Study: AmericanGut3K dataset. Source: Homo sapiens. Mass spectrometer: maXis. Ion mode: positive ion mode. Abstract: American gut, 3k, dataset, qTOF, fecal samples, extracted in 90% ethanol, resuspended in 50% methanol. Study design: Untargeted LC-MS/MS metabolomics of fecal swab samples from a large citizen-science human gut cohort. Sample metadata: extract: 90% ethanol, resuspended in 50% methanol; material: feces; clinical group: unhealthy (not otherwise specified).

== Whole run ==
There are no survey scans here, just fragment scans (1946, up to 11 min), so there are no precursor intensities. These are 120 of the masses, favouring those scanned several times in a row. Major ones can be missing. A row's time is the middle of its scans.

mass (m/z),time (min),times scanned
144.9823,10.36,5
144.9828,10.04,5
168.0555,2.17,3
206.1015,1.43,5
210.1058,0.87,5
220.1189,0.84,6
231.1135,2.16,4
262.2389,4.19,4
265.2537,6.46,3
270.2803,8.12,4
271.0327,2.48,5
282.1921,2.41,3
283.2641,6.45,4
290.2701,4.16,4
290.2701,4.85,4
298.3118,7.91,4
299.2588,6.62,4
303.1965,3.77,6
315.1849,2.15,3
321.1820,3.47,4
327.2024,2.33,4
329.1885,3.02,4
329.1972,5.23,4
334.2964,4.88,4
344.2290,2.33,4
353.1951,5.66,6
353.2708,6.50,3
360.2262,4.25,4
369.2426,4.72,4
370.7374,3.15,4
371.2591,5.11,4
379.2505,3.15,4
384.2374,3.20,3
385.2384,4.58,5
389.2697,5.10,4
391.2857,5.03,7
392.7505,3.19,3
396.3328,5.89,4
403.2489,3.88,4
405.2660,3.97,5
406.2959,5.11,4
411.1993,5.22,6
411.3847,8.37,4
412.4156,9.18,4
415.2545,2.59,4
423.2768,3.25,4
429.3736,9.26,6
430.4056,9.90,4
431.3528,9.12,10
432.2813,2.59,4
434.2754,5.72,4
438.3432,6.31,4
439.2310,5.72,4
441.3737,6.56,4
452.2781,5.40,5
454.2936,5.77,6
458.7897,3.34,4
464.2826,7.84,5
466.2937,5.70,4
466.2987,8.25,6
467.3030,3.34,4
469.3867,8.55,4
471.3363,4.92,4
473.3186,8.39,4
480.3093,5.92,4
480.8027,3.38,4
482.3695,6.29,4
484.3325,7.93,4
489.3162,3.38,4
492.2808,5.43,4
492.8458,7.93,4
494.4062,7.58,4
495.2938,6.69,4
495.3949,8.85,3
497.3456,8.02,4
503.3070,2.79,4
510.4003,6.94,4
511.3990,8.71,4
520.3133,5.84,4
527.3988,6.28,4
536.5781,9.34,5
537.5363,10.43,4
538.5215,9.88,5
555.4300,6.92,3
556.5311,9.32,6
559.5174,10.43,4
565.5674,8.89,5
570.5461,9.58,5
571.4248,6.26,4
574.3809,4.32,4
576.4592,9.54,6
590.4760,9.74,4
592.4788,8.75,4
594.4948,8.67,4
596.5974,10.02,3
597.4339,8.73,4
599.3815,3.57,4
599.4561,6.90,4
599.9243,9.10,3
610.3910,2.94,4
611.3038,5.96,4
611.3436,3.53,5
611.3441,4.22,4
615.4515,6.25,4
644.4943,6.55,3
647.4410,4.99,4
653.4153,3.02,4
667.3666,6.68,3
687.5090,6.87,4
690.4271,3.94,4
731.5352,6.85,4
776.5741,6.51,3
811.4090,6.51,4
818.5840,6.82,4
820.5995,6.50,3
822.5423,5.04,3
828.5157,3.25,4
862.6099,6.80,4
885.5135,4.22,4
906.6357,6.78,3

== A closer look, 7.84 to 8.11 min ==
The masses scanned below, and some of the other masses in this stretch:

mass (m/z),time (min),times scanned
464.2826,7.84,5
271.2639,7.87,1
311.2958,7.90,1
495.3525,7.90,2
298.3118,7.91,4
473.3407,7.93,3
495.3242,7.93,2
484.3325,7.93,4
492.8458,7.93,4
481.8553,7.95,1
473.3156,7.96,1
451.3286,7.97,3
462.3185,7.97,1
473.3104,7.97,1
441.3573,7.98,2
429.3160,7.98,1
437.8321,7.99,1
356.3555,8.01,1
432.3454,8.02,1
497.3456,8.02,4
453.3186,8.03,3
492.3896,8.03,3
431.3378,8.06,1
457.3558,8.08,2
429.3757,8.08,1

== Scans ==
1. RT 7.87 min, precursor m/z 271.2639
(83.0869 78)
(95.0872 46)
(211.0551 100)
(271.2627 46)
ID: Ion formula probably C17H35O2+. This scan alone may not settle the call.

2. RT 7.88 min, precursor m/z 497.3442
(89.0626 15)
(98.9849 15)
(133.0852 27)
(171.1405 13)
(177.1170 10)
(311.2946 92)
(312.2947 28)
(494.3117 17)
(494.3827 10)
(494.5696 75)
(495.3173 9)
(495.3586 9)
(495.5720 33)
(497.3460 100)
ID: Ion formula probably C28H49O7+. This scan alone may not settle the call.

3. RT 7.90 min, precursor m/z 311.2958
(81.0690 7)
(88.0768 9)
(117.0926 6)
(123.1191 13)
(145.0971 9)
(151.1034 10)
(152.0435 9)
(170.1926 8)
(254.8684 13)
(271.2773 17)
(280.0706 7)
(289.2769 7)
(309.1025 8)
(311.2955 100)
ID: Ion formula probably C20H39O2+. This scan alone may not settle the call.

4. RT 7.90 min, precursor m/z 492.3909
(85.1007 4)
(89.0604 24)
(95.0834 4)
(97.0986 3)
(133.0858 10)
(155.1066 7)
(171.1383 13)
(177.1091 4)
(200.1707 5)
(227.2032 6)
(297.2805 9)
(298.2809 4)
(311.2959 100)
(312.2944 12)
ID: Ion formula probably C26H54NO7+. This ion alone may not settle the call. Estimated probability 0.60.
Peaks: 311.2959 = C20H39O2+; 297.2805 = C19H37O2+; 171.1383 = C10H19O2+; 155.1066 = C9H15O2+; 85.1007 = C6H13+

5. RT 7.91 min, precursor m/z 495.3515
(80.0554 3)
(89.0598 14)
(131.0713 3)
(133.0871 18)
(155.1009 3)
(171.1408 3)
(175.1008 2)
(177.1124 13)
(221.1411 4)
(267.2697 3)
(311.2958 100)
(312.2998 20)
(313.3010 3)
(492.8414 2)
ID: Fragments with one fitting formula: 89.0598 C4H9O2+.

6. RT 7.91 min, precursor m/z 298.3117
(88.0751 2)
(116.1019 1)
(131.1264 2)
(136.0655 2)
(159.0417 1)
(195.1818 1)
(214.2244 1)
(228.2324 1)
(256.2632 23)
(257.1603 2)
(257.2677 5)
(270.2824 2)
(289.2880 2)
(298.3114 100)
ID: Ion C19H40NO+, likely [M+H]+ of C19H39NO; structure open. Estimated probability 0.85.
Peaks: 298.3114 = C19H40NO+ precursor; 256.2632 = C16H34NO+ (C3H6 lost); 228.2324 = C14H30NO+ (C5H10 lost); 88.0751 = C4H10NO+
Possible structures for C19H39NO [M+H]+ (probability): Hexadecanoic acid propylamide, CCCCCCCCCCCCCCCC(=O)NCCC: 16%; Palmitoylisopropylamide, CCCCCCCCCCCCCCCC(=O)NC(C)C: 5%; not listed: 79%

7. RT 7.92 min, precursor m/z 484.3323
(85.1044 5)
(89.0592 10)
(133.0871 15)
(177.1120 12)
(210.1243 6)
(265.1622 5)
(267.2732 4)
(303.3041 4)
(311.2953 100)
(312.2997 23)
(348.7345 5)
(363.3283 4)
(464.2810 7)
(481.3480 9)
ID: Fragments with one fitting formula: 89.0592 C4H9O2+.

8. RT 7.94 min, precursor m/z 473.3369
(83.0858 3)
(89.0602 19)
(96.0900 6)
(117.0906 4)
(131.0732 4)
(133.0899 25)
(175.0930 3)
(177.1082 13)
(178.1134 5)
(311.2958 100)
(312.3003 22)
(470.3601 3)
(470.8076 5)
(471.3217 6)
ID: Ion formula probably C28H45N2O4+. This scan alone may not settle the call. Estimated probability 0.82.
Peaks: 311.2958 = C20H39O2+

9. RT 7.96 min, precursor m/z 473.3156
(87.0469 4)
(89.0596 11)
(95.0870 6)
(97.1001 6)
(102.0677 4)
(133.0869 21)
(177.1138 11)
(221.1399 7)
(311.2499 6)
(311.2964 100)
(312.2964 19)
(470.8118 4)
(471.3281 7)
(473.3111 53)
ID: Fragments with one fitting formula: 89.0596 C4H9O2+.

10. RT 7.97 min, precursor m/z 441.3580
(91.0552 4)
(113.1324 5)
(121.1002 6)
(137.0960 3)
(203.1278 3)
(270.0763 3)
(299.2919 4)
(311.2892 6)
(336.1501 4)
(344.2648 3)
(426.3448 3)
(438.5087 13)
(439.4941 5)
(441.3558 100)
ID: Ion formula probably C26H49O5+. This scan alone may not settle the call.

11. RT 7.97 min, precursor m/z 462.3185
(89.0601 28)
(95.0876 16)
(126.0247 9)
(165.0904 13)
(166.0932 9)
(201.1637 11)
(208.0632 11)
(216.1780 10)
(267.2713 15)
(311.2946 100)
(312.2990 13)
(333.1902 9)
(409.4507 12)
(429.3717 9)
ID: Ion formula probably C27H44NO5+. This scan alone may not settle the call. Estimated probability 0.79.
Peaks: 311.2946 = C20H39O2+; 201.1637 = C15H21+
Possible structures for C27H40O5 [M+NH4]+ (probability): CC1CCC2(OC1)OC1CC3C4CCC5CC(O)CCC5(C)C4C(=O)C(=O)C3(C)C1C2C: 10%; CC1COC2(OC3CC4C5CCC6CC(O)CCC6(C)C5CC(=O)C4(C)C3C2C)C(=O)C1: 7%; Nummularogenin, CC1CCC2(OC1)OC1CC3C4CCC5CC(O)C(=O)CC5(C)C4CC(=O)C3(C)C1C2C: 6%; not listed: 77%

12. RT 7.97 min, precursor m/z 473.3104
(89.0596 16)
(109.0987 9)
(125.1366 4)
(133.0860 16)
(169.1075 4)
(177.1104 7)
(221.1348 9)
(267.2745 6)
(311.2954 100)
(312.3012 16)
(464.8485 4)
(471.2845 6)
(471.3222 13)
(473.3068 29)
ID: Ion formula probably C25H45O8+. This scan alone may not settle the call. Estimated probability 0.74.
Peaks: 311.2954 = C20H39O2+; 89.0596 = C4H9O2+

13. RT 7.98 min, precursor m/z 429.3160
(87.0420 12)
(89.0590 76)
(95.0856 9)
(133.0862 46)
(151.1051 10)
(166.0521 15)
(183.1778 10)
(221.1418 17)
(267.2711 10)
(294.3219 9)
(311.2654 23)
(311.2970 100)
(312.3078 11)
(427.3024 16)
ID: Fragments with one fitting formula: 95.0856 C7H11+, 89.0590 C4H9O2+. Often a marker: 89.0590 (polyethylene glycol unit); isomers are possible.

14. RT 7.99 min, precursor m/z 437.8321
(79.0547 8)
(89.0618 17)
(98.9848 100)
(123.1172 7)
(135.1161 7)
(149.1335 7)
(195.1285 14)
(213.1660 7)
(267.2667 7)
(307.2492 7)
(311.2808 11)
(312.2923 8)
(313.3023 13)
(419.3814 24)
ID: Fragments with one fitting formula: 149.1335 C11H17+, 123.1172 C9H15+, 79.0547 C6H7+.

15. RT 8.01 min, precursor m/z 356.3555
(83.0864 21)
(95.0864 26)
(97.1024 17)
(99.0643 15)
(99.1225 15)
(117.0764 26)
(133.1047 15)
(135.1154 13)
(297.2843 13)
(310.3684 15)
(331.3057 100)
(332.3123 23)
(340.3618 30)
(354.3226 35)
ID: Precursor loses C3H9N to 297.2843. Fragments with one fitting formula: 97.1024 C7H13+, 95.0864 C7H11+, 83.0864 C6H11+.

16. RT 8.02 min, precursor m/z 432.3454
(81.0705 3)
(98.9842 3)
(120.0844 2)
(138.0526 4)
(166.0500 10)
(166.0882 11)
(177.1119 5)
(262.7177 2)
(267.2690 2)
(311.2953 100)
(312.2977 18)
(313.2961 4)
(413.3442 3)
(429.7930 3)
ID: The ion is C27H46NO3+. This scan alone may not settle the call. Estimated probability 0.92.
Peaks: 311.2953 = C20H39O2+; 166.0500 = C8H8NO3+

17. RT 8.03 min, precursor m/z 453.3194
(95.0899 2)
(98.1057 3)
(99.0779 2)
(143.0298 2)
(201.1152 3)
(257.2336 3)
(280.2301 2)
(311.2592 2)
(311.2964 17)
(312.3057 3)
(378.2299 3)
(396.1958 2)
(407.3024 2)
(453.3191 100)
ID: Ion formula probably C24H46NaO6+. This ion alone may not settle the call.

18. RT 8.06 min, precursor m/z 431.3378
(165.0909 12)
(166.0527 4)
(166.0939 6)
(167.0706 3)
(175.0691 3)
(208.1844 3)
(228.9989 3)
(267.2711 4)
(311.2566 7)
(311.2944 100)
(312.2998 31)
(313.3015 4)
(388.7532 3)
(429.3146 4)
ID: The ion is C24H47O6+. This scan alone may not settle the call. Estimated probability 0.94.
Peaks: 311.2944 = C20H39O2+; 165.0909 = C10H13O2+

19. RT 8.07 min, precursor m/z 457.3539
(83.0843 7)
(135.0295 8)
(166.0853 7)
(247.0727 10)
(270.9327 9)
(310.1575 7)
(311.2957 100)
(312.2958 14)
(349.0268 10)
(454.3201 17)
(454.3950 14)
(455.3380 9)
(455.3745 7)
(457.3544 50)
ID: Ion formula probably C26H49O6+. This scan alone may not settle the call. Estimated probability 0.86.
Peaks: 457.3544 = C26H49O6+ precursor; 311.2957 = C20H39O2+; 135.0295 = C4H7O5+

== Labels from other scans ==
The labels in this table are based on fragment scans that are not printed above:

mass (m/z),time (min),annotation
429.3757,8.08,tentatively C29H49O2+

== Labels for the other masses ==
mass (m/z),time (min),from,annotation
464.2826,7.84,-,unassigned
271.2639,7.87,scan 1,tentatively C17H35O2+
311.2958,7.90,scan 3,tentatively C20H39O2+
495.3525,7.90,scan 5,unassigned
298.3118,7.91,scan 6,probably C19H39NO [M+H]+
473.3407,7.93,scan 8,tentatively C28H45N2O4+
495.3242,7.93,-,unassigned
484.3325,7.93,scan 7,unassigned
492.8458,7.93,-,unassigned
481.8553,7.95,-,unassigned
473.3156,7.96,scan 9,unassigned
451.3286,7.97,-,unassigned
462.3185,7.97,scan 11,tentatively C27H44NO5+
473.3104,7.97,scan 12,tentatively C25H45O8+
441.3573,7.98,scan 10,tentatively C26H49O5+
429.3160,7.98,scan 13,unassigned
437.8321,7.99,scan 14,unassigned
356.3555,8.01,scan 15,unassigned
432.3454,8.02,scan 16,probably C27H46NO3+
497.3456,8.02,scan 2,tentatively C28H49O7+
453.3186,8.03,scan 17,tentatively C24H46NaO6+
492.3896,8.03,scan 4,tentatively C26H54NO7+
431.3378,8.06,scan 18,probably C24H47O6+
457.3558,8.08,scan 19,tentatively C26H49O6+